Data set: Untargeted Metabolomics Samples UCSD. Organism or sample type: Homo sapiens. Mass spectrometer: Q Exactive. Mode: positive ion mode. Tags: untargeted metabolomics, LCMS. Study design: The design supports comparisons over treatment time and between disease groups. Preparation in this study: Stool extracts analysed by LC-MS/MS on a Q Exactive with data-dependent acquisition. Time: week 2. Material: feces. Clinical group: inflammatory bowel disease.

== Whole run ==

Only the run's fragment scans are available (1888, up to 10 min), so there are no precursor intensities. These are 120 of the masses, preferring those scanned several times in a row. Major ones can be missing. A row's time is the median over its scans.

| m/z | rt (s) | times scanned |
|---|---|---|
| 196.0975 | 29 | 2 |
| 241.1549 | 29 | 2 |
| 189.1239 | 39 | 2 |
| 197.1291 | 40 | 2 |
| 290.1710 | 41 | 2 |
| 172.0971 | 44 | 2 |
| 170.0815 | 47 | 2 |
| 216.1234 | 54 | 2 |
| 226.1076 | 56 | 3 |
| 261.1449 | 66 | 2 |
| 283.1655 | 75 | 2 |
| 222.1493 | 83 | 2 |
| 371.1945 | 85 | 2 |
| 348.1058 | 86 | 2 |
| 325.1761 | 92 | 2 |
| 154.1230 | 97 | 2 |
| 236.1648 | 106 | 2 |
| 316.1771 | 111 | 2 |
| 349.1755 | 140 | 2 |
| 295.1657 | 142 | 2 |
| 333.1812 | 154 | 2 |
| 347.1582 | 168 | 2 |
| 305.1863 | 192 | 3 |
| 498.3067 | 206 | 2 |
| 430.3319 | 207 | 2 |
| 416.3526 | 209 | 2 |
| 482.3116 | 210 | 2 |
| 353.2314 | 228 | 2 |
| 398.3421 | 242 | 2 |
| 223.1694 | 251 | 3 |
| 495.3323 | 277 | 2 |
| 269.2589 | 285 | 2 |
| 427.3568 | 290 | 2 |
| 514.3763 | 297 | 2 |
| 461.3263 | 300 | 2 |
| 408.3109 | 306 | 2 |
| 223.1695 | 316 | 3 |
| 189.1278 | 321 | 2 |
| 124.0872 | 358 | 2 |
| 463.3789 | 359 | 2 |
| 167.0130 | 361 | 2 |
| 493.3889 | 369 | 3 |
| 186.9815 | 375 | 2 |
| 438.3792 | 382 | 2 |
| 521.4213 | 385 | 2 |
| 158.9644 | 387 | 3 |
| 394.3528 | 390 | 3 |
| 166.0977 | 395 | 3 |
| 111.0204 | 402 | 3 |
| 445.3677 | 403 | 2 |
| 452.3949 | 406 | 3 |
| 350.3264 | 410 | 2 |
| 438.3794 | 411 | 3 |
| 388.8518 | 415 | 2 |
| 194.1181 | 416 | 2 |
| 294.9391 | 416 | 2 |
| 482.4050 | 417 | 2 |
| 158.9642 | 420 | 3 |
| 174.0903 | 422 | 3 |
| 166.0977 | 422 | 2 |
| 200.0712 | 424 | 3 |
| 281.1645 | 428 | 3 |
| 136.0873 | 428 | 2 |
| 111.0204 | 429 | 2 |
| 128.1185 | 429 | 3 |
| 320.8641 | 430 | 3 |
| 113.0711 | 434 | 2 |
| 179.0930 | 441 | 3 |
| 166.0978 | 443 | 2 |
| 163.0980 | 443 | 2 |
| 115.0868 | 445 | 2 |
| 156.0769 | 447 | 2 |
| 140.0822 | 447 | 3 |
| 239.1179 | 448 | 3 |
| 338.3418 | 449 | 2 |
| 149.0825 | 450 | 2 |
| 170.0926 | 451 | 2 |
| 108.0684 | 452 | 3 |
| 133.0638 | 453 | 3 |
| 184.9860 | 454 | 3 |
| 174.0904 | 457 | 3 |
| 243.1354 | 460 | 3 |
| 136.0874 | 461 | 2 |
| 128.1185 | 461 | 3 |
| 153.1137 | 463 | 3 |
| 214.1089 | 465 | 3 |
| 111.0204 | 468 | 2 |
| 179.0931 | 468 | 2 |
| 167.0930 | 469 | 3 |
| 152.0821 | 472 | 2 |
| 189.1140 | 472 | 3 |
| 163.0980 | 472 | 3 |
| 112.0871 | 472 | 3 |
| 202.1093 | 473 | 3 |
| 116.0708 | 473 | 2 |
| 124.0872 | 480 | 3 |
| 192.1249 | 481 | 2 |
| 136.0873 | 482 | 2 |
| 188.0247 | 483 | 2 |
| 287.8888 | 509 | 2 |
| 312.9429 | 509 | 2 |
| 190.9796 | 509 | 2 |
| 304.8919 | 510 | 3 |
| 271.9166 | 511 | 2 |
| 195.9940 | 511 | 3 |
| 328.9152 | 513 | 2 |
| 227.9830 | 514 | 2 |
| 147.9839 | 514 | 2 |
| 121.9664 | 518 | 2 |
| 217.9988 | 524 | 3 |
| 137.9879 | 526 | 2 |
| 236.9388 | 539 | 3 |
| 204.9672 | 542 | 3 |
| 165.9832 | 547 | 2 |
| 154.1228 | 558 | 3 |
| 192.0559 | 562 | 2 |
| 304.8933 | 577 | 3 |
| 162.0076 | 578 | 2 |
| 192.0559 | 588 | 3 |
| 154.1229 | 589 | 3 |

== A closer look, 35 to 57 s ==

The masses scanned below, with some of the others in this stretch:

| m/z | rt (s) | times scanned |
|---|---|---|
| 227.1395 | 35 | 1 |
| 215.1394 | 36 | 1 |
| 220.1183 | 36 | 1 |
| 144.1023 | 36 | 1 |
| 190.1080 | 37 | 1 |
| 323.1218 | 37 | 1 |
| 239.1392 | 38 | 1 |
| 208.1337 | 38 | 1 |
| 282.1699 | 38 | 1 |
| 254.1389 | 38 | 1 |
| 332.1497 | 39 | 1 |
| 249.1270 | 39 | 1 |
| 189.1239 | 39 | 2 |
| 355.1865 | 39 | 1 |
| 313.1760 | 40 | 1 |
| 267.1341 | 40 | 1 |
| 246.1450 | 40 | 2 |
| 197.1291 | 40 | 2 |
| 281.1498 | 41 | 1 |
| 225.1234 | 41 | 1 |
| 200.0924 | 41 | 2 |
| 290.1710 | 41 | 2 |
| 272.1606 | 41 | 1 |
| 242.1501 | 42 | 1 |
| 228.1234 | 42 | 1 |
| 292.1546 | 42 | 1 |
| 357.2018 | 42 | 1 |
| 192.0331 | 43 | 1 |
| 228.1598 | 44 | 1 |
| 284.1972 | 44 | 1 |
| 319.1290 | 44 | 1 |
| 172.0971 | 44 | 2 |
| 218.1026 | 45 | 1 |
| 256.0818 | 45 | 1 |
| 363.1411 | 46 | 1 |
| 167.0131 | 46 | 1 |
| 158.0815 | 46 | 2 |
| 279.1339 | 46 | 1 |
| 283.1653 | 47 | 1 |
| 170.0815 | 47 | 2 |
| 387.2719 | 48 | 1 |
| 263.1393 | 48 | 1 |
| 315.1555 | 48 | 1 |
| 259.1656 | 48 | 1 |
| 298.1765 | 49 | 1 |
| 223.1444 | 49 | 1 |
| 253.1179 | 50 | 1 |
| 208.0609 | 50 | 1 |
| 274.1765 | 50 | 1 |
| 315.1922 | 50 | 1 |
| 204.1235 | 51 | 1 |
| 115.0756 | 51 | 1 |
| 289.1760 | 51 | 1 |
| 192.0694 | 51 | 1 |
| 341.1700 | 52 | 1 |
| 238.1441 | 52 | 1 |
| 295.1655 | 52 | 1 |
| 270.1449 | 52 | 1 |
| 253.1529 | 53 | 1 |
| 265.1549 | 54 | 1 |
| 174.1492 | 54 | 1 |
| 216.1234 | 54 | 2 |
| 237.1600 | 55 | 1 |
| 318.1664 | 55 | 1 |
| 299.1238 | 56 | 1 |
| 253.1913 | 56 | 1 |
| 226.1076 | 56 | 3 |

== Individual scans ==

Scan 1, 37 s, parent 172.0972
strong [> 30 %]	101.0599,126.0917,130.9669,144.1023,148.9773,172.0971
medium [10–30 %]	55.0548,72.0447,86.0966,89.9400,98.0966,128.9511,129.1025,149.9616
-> Ion formula C8H14NO3+; adduct and structure open. (p = 0.99).
Peaks: 55.0548 = C4H7+ loss of C4H7NO3; 72.0447 = C3H6NO+ loss of C5H8O2; 86.0966 = C5H12N+ loss of C3H2O3; 98.0966 = C6H12N+ loss of C2H2O3; 101.0599 = C5H9O2+ loss of C3H5NO; 126.0917 = C7H12NO+ loss of CH2O2; 144.1023 = C7H14NO2+ loss of CO; 172.0971 = C8H14NO3+ precursor

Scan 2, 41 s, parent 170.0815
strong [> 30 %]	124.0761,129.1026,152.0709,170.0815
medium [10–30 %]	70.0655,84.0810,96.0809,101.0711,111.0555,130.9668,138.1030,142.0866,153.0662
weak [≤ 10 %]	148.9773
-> Ion formula C8H12NO3+; adduct and structure open. (p = 0.98).
Peaks: 70.0655 = C4H8N+ loss of C4H4O3; 84.0810 = C5H10N+ loss of C3H2O3; 96.0809 = C6H10N+ loss of C2H2O3; 124.0761 = C7H10NO+ loss of CH2O2; 142.0866 = C7H12NO2+ loss of CO; 152.0709 = C8H10NO2+ loss of H2O; 170.0815 = C8H12NO3+ precursor

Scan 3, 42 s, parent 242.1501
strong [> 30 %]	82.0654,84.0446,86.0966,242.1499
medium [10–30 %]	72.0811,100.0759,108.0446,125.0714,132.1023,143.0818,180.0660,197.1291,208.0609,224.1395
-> Ion formula C11H20N3O3+; adduct and structure open. (p = 0.93).
Peaks: 72.0811 = C4H10N+ loss of C7H10N2O3; 82.0654 = C5H8N+ loss of C6H12N2O3; 84.0446 = C4H6NO+ loss of C7H14N2O2; 86.0966 = C5H12N+ loss of C6H8N2O3; 100.0759 = C5H10NO+ loss of C6H10N2O2; 108.0446 = C6H6NO+ loss of C5H14N2O2; 125.0714 = C6H9N2O+ loss of C5H11NO2; 132.1023 = C6H14NO2+ loss of C5H6N2O; 143.0818 = C6H11N2O2+ loss of C5H9NO; 197.1291 = C10H17N2O2+ loss of CH3NO; 224.1395 = C11H18N3O2+ loss of H2O; 242.1499 = C11H20N3O3+ precursor

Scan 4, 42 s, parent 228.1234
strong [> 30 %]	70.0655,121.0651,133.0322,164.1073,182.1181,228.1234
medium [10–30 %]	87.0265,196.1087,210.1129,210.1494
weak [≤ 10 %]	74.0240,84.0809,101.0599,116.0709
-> Ion formula probably C11H18NO4+. Another ion of the same compound would help confirm this. (p = 0.89).
Peaks: 70.0655 = C4H8N+ loss of C7H10O4; 74.0240 = C2H4NO2+ loss of C9H14O2; 84.0809 = C5H10N+ loss of C6H8O4; 101.0599 = C5H9O2+ loss of C6H9NO2; 116.0709 = C5H10NO2+ loss of C6H8O2; 121.0651 = C8H9O+ loss of C3H9NO3; 164.1073 = C10H14NO+ loss of CH2O2 + H2O; 182.1181 = C10H16NO2+ loss of CH2O2; 210.1129 = C11H16NO3+ loss of H2O; 228.1234 = C11H18NO4+ precursor

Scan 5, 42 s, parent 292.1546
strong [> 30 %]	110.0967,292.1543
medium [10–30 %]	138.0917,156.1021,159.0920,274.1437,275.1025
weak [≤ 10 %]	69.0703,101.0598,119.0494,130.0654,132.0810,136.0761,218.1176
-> Ion C16H22NO4+, likely [M+H]+ of C16H21NO4; structure open. (p = 0.84).
Peaks: 69.0703 = C5H9+; 101.0598 = C5H9O2+ loss of C11H13NO2; 110.0967 = C7H12N+ loss of C9H10O4; 119.0494 = C8H7O+ loss of C8H15NO3; 130.0654 = C9H8N+ loss of C7H14O4; 132.0810 = C9H10N+ loss of C7H12O4; 136.0761 = C8H10NO+ loss of C8H12O3; 138.0917 = C8H12NO+ loss of C8H10O3; 156.1021 = C8H14NO2+ loss of C8H8O2; 218.1176 = C13H16NO2+ loss of C3H6O2; 274.1437 = C16H20NO3+ loss of H2O; 292.1543 = C16H22NO4+ precursor

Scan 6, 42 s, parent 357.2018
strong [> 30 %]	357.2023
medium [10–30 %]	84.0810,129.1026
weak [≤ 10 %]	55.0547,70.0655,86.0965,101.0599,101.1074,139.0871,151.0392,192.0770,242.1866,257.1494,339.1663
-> Low-mass fragments fit 139.0871 C7H11N2O+, 129.1026 C6H13N2O+, 101.1074 C5H13N2+, 101.0599 C5H9O2+, 86.0965 C5H12N+, 84.0810 C5H10N+, 70.0655 C4H8N+, 55.0547 C4H7+. Ranked ion formulas (unconfirmed): C17H29N2O6+ 0.08. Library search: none.

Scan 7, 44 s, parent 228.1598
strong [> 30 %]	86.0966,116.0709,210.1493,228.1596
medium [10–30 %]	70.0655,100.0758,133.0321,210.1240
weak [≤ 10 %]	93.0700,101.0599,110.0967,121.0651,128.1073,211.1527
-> Ion C12H22NO3+, likely [M+H]+ of C12H21NO3; structure open. (p = 0.74). Likely class: Carboxylic acids and derivatives.
Peaks: 70.0655 = C4H8N+ loss of C8H14O3; 86.0966 = C5H12N+ loss of C7H10O3; 93.0700 = C7H9+ loss of C5H13NO3; 100.0758 = C5H10NO+ loss of C7H12O2; 101.0599 = C5H9O2+ loss of C7H13NO; 110.0967 = C7H12N+ loss of C5H10O3; 116.0709 = C5H10NO2+ loss of C7H12O; 121.0651 = C8H9O+; 128.1073 = C7H14NO+ loss of C5H8O2; 210.1493 = C12H20NO2+ loss of H2O; 228.1596 = C12H22NO3+ precursor

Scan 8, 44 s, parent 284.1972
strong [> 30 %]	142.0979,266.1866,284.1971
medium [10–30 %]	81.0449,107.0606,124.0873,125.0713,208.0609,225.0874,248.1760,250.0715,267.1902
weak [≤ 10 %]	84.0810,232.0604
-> Ion C14H26N3O3+, likely [M+H]+ of C14H25N3O3; structure open. (p = 0.91).
Possible structures for C14H25N3O3 [M+H]+ (probability): CCCCCC(O)CC(=O)NC(CO)Cc1cnc[nH]1 (in silico): 6%; O=C(CCCCCCCO)NC(CO)Cc1cnc[nH]1 (in silico): 3%; CCC(O)CCCCC(=O)NC(CO)Cc1cnc[nH]1 (in silico): 3%; not listed: 88%
Peaks: 81.0449 = C4H5N2+; 84.0810 = C5H10N+; 107.0606 = C6H7N2+ loss of C8H19NO3; 124.0873 = C6H10N3+ loss of C8H16O3; 125.0713 = C6H9N2O+ loss of C8H17NO2; 142.0979 = C6H12N3O+ loss of C8H14O2; 248.1760 = C14H22N3O+ loss of 2 H2O; 266.1866 = C14H24N3O2+ loss of H2O; 284.1971 = C14H26N3O3+ precursor

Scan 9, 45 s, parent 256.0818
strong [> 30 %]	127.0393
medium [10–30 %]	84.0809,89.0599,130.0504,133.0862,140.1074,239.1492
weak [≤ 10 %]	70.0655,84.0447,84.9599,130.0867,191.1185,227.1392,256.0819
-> Ion C11H14NO6+, likely [M+H]+ of C11H13NO6; structure open. (p = 0.83). Likely class: Carboxylic acids and derivatives.
Possible structures for C11H13NO6 [M+H]+ (probability): Cc1occc(=O)c1OC(=O)CCC(N)C(=O)O (in silico): 13%; not listed: 87%
Peaks: 70.0655 = C4H8N+ loss of C7H6O6; 84.0447 = C4H6NO+ loss of C7H8O5; 84.0809 = C5H10N+ loss of C6H4O6; 89.0599 = C4H9O2+ loss of C7H5NO4; 127.0393 = C6H7O3+ loss of C5H7NO3; 130.0504 = C5H8NO3+ loss of C6H6O3; 140.1074 = C8H14NO+ loss of C3O5; 256.0819 = C11H14NO6+ precursor

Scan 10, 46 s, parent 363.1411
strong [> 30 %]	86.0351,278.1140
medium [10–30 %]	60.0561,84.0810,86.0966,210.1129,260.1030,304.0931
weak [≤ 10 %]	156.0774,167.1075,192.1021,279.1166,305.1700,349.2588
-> Low-mass fragments fit 167.1075 C10H15O2+, 156.0774 C6H10N3O2+, 86.0966 C5H12N+, 84.0810 C5H10N+. Ranked ion formulas (unconfirmed): C15H19N6O5+ 0.14. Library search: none.

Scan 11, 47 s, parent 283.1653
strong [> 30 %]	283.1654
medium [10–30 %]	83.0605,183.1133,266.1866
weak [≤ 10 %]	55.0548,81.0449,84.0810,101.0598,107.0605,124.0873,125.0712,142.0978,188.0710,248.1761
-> Ion formula probably C14H23N2O4+. A better scan would help confirm this. (p = 0.76).
Possible structures for C14H22N2O4 [M+H]+ (probability): COc1cc(CCC(=O)NCC(O)CCN)ccc1O (in silico): 12%; not listed: 88%
Peaks: 55.0548 = C4H7+; 81.0449 = C4H5N2+; 83.0605 = C4H7N2+; 84.0810 = C5H10N+ loss of C9H13NO4; 101.0598 = C5H9O2+ loss of C9H14N2O2; 107.0605 = C6H7N2+ loss of C8H16O4; 125.0712 = C6H9N2O+ loss of C8H14O3; 183.1133 = C9H15N2O2+ loss of C5H8O2; 188.0710 = C11H10NO2+; 283.1654 = C14H23N2O4+ precursor

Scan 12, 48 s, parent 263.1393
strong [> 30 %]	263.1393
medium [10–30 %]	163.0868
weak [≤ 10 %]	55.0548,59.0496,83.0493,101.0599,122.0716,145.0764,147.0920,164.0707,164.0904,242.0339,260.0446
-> Ion formula probably C14H19N2O3+. (p = 0.71).
Peaks: 55.0548 = C4H7+; 59.0496 = C3H7O+; 83.0493 = C5H7O+ loss of C9H12N2O2; 101.0599 = C5H9O2+ loss of C9H10N2O; 145.0764 = C9H9N2+ loss of C5H10O3; 163.0868 = C9H11N2O+ loss of C5H8O2; 164.0707 = C9H10NO2+ loss of C5H9NO; 263.1393 = C14H19N2O3+ precursor

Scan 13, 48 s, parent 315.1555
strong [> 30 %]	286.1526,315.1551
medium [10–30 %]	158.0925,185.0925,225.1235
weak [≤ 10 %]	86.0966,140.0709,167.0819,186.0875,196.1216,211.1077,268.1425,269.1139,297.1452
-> Ion formula probably C14H23N2O6+. (p = 0.81).
Peaks: 86.0966 = C5H12N+; 140.0709 = C7H10NO2+ loss of C7H13NO4; 167.0819 = C8H11N2O2+ loss of C6H12O4; 185.0925 = C8H13N2O3+ loss of C6H10O3; 196.1216 = C10H16N2O2+•; 211.1077 = C10H15N2O3+ loss of C4H8O3; 225.1235 = C11H17N2O3+ loss of C3H6O3; 268.1425 = C13H20N2O4+•; 269.1139 = C12H17N2O5+ loss of C2H6O; 286.1526 = C13H22N2O5+•; 297.1452 = C14H21N2O5+ loss of H2O; 315.1551 = C14H23N2O6+ precursor

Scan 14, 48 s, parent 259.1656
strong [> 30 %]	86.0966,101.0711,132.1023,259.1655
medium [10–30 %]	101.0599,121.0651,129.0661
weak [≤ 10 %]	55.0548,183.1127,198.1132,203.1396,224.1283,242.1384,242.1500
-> Ion formula C12H23N2O4+; adduct and structure open. (p = 0.99). Likely class: Carboxylic acids and derivatives.
Peaks: 55.0548 = C4H7+; 86.0966 = C5H12N+ loss of C7H11NO4; 101.0599 = C5H9O2+ loss of C7H14N2O2; 101.0711 = C4H9N2O+ loss of C8H14O3; 121.0651 = C8H9O+; 129.0661 = C5H9N2O2+ loss of C7H14O2; 132.1023 = C6H14NO2+ loss of C6H9NO2; 183.1127 = C9H15N2O2+ loss of C3H8O2; 198.1132 = C10H16NO3+ loss of C2H7NO; 203.1396 = C9H19N2O3+ loss of C3H4O; 224.1283 = C12H18NO3+ loss of H2O + NH3; 242.1384 = C12H20NO4+ loss of NH3; 259.1655 = C12H23N2O4+ precursor

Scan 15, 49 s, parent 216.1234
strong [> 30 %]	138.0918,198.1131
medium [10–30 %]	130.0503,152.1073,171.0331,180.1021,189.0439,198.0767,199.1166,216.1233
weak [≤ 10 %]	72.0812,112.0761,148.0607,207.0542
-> Ion C10H18NO4+, likely [M+H]+ of C10H17NO4; structure open. (p = 0.97).
Peaks: 72.0812 = C4H10N+ loss of C6H8O4; 112.0761 = C6H10NO+ loss of C4H8O3; 130.0503 = C5H8NO3+ loss of C5H10O; 138.0918 = C8H12NO+ loss of C2H6O3; 148.0607 = C5H10NO4+ loss of C5H8; 152.1073 = C9H14NO+ loss of CH2O2 + H2O; 180.1021 = C10H14NO2+ loss of 2 H2O; 198.1131 = C10H16NO3+ loss of H2O; 216.1233 = C10H18NO4+ precursor

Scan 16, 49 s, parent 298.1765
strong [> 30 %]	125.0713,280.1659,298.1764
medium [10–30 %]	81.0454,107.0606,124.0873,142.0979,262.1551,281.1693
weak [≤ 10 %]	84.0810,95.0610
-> Ion C14H24N3O4+, likely [M+H]+ of C14H23N3O4; structure open. (p = 0.94). Likely class: Fatty Acyls.
Possible structures for C14H23N3O4 [M+H]+ (probability): O=C(O)CCCCCCC(=O)NC(CO)Cc1cnc[nH]1 (in silico): 20%; not listed: 80%
Peaks: 81.0454 = C4H5N2+; 84.0810 = C5H10N+; 95.0610 = C5H7N2+; 107.0606 = C6H7N2+ loss of C8H17NO4; 124.0873 = C6H10N3+ loss of C8H14O4; 125.0713 = C6H9N2O+ loss of C8H15NO3; 142.0979 = C6H12N3O+ loss of C8H12O3; 262.1551 = C14H20N3O2+ loss of 2 H2O; 280.1659 = C14H22N3O3+ loss of H2O; 298.1764 = C14H24N3O4+ precursor

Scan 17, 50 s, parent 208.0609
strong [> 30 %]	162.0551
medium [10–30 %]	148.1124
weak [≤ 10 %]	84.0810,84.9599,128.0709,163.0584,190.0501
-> Ion C10H10NO4+, likely [M+H]+ of C10H9NO4; structure open. (p = 0.89).
Peaks: 162.0551 = C9H8NO2+ loss of CH2O2; 190.0501 = C10H8NO3+ loss of H2O

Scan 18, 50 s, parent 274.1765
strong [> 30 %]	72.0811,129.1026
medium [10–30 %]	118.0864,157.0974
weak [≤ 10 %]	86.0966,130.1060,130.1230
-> Ion C12H24N3O4+, likely [M+H]+ of C12H23N3O4; structure open. (p = 0.99).
Possible structures for C12H23N3O4 [M+H]+ (probability): Gly-Val-Val, CC(C)C(NC(=O)C(NC(=O)CN)C(C)C)C(=O)O: 45%; Val-Gly-Val, CC(C)C(N)C(=O)NCC(=O)NC(C(=O)O)C(C)C: 5%; not listed: 50%
Peaks: 72.0811 = C4H10N+; 86.0966 = C5H12N+ loss of C7H12N2O4; 118.0864 = C5H12NO2+ loss of C7H12N2O2; 129.1026 = C6H13N2O+ loss of C6H11NO3; 130.1230 = C7H16NO+ loss of C5H8N2O3; 157.0974 = C7H13N2O2+ loss of C5H11NO2

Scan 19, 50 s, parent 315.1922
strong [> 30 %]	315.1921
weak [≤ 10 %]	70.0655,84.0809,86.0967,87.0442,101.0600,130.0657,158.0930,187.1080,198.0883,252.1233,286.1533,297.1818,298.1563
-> Mass differences fit H2O to 297.1818. Ranked ion formulas (unconfirmed): C15H27N2O5+ 0.84. If right, neutral C15H26N2O5, [M+H]+. Under C15H27N2O5+: assigned product ions: 297.1818 C15H25N2O4+, 252.1233 C13H18NO4+, 187.1080 C8H15N2O3+, 130.0657 C9H8N+, 101.0600 C5H9O2+, 87.0442 C4H7O2+, 86.0967 C5H12N+, 84.0809 C5H10N+, 70.0655 C4H8N+. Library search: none.

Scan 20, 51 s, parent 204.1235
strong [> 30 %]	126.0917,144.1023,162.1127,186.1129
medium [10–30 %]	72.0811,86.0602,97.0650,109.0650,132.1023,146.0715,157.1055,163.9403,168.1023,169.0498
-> Ion formula C9H18NO4+; adduct and structure open. (p = 0.99).
Peaks: 72.0811 = C4H10N+ loss of C5H8O4; 86.0602 = C4H8NO+ loss of C5H10O3; 97.0650 = C6H9O+ loss of C3H9NO3; 109.0650 = C7H9O+; 126.0917 = C7H12NO+ loss of C2H6O3; 132.1023 = C6H14NO2+ loss of C3H4O2; 144.1023 = C7H14NO2+ loss of C2H4O2; 162.1127 = C7H16NO3+ loss of C2H2O; 168.1023 = C9H14NO2+ loss of 2 H2O; 186.1129 = C9H16NO3+ loss of H2O

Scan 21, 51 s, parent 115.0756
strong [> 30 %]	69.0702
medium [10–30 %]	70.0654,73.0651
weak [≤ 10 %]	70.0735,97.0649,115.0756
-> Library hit: Gamma-Caprolactone; C6H10O2; [M+H]+; CCC1CCC(=O)O1. Belongs to Organoheterocyclic compounds / Lactones.
Peaks: 69.0702 = C5H9+ loss of CH2O2; 73.0651 = C4H9O+ loss of C2H2O; 97.0649 = C6H9O+ loss of H2O; 115.0756 = C6H11O2+ precursor

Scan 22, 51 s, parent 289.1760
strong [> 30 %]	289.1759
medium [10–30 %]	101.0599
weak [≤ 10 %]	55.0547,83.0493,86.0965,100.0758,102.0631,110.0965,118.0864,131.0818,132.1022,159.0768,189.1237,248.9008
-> Ion formula C13H25N2O5+; adduct and structure open. (p = 1.00).
Peaks: 55.0547 = C4H7+; 83.0493 = C5H7O+; 86.0965 = C5H12N+; 100.0758 = C5H10NO+ loss of C8H15NO4; 101.0599 = C5H9O2+ loss of C8H16N2O3; 118.0864 = C5H12NO2+ loss of C8H13NO3; 131.0818 = C5H11N2O2+ loss of C8H14O3; 132.1022 = C6H14NO2+ loss of C7H11NO3; 159.0768 = C6H11N2O3+ loss of C7H14O2; 189.1237 = C8H17N2O3+ loss of C5H8O2; 289.1759 = C13H25N2O5+ precursor

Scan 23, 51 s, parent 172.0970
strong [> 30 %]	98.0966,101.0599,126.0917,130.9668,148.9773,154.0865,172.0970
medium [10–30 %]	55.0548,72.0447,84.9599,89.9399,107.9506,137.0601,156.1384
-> Ion formula C8H14NO3+; adduct and structure open. (p = 0.99).
Peaks: 55.0548 = C4H7+ loss of C4H7NO3; 72.0447 = C3H6NO+ loss of C5H8O2; 98.0966 = C6H12N+ loss of C2H2O3; 101.0599 = C5H9O2+ loss of C3H5NO; 126.0917 = C7H12NO+ loss of CH2O2; 137.0601 = C8H9O2+ loss of H2O + NH3; 154.0865 = C8H12NO2+ loss of H2O; 172.0970 = C8H14NO3+ precursor

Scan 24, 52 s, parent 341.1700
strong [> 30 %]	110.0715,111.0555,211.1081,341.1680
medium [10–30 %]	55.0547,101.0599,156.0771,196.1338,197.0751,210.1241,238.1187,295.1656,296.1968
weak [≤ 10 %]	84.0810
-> Mass differences fit CH2O2 to 295.1656. Low-mass fragments fit 156.0771 C6H10N3O2+, 111.0555 C5H7N2O+, 110.0715 C5H8N3+, 101.0599 C5H9O2+, 84.0810 C5H10N+, 55.0547 C4H7+. Formula: undetermined. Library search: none.

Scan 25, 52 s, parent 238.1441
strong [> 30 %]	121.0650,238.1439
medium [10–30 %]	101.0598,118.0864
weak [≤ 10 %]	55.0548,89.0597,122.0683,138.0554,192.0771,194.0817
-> Ion C13H20NO3+, likely [M+H]+ of C13H19NO3; structure open. (p = 0.95).
Peaks: 101.0598 = C5H9O2+ loss of C8H11NO; 118.0864 = C5H12NO2+ loss of C8H8O; 121.0650 = C8H9O+ loss of C5H11NO2; 138.0554 = C7H8NO2+ loss of C6H12O; 194.0817 = C10H12NO3+ loss of C3H8; 238.1439 = C13H20NO3+ precursor

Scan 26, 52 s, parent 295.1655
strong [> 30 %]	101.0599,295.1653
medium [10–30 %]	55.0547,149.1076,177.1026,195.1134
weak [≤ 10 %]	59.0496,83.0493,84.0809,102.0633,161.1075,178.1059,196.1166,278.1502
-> Ion formula C15H23N2O4+; adduct and structure open. (p = 0.95).
Peaks: 55.0547 = C4H7+; 59.0496 = C3H7O+; 83.0493 = C5H7O+; 84.0809 = C5H10N+; 101.0599 = C5H9O2+ loss of C10H14N2O2; 149.1076 = C9H13N2+ loss of C6H10O4; 161.1075 = C10H13N2+ loss of C5H10O4; 177.1026 = C10H13N2O+ loss of C5H10O3; 195.1134 = C10H15N2O2+ loss of C5H8O2; 295.1653 = C15H23N2O4+ precursor

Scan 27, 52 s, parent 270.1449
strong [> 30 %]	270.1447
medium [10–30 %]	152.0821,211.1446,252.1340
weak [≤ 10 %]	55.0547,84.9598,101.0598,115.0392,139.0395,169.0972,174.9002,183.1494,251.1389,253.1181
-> Ion formula probably C12H20N3O4+. (p = 0.77).
Peaks: 55.0547 = C4H7+; 101.0598 = C5H9O2+ loss of C7H11N3O2; 115.0392 = C5H7O3+ loss of C7H13N3O; 139.0395 = C7H7O3+ loss of C5H13N3O; 152.0821 = C7H10N3O+ loss of C5H10O3; 169.0972 = C8H13N2O2+ loss of C4H7NO2; 183.1494 = C10H19N2O+ loss of C2HNO3; 211.1446 = C11H19N2O2+ loss of CHNO2; 252.1340 = C12H18N3O3+ loss of H2O; 253.1181 = C12H17N2O4+ loss of NH3; 270.1447 = C12H20N3O4+ precursor

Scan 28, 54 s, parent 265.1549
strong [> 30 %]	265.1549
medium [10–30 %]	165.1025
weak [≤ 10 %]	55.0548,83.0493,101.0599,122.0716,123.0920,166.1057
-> Ion formula C14H21N2O3+; adduct and structure open. (p = 0.99).
Peaks: 55.0548 = C4H7+; 83.0493 = C5H7O+ loss of C9H14N2O2; 101.0599 = C5H9O2+ loss of C9H12N2O; 123.0920 = C7H11N2+ loss of C7H10O3; 165.1025 = C9H13N2O+ loss of C5H8O2; 265.1549 = C14H21N2O3+ precursor

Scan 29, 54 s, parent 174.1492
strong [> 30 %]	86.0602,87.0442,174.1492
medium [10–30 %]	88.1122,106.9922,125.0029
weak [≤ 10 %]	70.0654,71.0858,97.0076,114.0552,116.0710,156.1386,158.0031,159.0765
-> Ion C9H20NO2+, likely [M+H]+ of C9H19NO2; structure open. (p = 0.95).
Possible structures for C9H19NO2 [M+H]+ (probability): 4-(pentylamino)butanoic acid, CCCCCNCCCC(=O)O: 29%; 4-(pentan-2-ylamino)butanoic acid, CCCC(C)NCCCC(=O)O: 4%; 2-methyl-2-(3-methylbutylamino)propanoic acid, CC(C)CCNC(C)(C)C(=O)O: 3%; not listed: 64%
Peaks: 70.0654 = C4H8N+ loss of C5H12O2; 71.0858 = C5H11+ loss of C4H9NO2; 86.0602 = C4H8NO+ loss of C5H12O; 87.0442 = C4H7O2+ loss of C5H13N; 88.1122 = C5H14N+ loss of C4H6O2; 116.0710 = C5H10NO2+ loss of C4H10; 156.1386 = C9H18NO+ loss of H2O; 174.1492 = C9H20NO2+ precursor

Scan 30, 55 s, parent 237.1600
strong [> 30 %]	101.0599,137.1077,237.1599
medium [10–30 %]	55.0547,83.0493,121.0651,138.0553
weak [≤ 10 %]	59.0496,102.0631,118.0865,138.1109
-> Ion formula C13H21N2O2+; adduct and structure open. (p = 0.99).
Peaks: 55.0547 = C4H7+ loss of C9H14N2O2; 59.0496 = C3H7O+ loss of C10H14N2O; 83.0493 = C5H7O+ loss of C8H14N2O; 101.0599 = C5H9O2+ loss of C8H12N2; 118.0865 = C5H12NO2+ loss of C8H9N; 121.0651 = C8H9O+ loss of C5H12N2O; 137.1077 = C8H13N2+ loss of C5H8O2; 138.0553 = C7H8NO2+ loss of C6H13N; 237.1599 = C13H21N2O2+ precursor

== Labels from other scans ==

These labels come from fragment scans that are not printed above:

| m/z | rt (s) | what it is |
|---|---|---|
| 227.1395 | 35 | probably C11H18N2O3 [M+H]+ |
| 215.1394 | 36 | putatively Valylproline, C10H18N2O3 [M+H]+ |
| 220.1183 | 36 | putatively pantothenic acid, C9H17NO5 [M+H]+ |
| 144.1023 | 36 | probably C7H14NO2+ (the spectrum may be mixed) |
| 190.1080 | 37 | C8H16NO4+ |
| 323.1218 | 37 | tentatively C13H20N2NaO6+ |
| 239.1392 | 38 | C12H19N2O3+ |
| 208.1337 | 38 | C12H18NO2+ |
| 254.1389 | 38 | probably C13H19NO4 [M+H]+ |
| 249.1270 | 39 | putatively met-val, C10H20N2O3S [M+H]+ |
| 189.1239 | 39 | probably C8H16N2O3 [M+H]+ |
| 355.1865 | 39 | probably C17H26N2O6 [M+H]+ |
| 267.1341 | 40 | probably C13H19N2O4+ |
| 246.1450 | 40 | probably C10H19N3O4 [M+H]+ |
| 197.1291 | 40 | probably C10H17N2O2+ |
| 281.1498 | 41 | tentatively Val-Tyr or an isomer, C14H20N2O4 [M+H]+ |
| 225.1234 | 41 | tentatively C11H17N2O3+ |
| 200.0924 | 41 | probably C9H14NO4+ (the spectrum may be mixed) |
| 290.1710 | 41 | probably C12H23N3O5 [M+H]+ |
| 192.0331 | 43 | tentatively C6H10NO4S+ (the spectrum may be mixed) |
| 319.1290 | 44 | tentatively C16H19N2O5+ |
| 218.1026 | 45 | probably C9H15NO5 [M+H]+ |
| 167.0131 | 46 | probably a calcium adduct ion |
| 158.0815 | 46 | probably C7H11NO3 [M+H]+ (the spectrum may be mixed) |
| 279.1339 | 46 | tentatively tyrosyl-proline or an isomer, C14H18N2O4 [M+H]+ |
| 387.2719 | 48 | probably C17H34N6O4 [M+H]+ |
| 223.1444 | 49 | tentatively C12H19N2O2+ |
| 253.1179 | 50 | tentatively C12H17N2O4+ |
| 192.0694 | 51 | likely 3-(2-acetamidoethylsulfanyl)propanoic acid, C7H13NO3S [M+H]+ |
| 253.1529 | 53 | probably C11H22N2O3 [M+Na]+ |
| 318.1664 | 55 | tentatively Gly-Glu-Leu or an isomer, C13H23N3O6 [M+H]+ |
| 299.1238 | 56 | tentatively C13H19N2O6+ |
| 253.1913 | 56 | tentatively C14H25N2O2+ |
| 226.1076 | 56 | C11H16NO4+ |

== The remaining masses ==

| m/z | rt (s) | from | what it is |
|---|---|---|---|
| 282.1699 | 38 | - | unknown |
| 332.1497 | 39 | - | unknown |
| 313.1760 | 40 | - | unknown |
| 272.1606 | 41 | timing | probably [M+H-H2O]+ of the molecule that gives 290.1710 (C12H23N3O5) |
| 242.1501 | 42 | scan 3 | C11H20N3O3+ |
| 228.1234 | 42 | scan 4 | tentatively C11H18NO4+ |
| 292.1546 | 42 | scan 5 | probably C16H21NO4 [M+H]+ |
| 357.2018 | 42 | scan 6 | unknown |
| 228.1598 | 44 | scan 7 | probably C12H21NO3 [M+H]+ |
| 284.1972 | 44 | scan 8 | probably C14H25N3O3 [M+H]+ |
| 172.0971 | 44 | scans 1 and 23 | C8H14NO3+ |
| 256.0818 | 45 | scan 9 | probably C11H13NO6 [M+H]+ |
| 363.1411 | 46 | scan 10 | unknown |
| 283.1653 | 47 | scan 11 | tentatively C14H23N2O4+ |
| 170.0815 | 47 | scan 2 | C8H12NO3+ |
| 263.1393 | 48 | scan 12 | tentatively C14H19N2O3+ |
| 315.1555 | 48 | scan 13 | tentatively C14H23N2O6+ |
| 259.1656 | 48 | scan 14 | C12H23N2O4+ |
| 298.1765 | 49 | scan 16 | probably C14H23N3O4 [M+H]+ |
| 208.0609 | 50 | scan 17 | probably C10H9NO4 [M+H]+ |
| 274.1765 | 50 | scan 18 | probably C12H23N3O4 [M+H]+ |
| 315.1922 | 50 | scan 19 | unknown |
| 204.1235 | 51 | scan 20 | C9H18NO4+ |
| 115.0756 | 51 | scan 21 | putatively Gamma-Caprolactone, C6H10O2 [M+H]+ |
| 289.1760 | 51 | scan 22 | C13H25N2O5+ |
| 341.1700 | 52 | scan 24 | unknown |
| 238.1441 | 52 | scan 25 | probably C13H19NO3 [M+H]+ |
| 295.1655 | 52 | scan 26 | C15H23N2O4+ |
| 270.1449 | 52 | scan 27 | tentatively C12H20N3O4+ |
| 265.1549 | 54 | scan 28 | C14H21N2O3+ |
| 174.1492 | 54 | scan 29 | probably C9H19NO2 [M+H]+ |
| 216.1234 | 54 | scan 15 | probably C10H17NO4 [M+H]+ |
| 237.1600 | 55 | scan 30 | C13H21N2O2+ |

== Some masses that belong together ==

- At 41 s, 2 masses probably come from one molecule, C12H23N3O5: 290.1710 [M+H]+ and 272.1606 [M+H-H2O]+.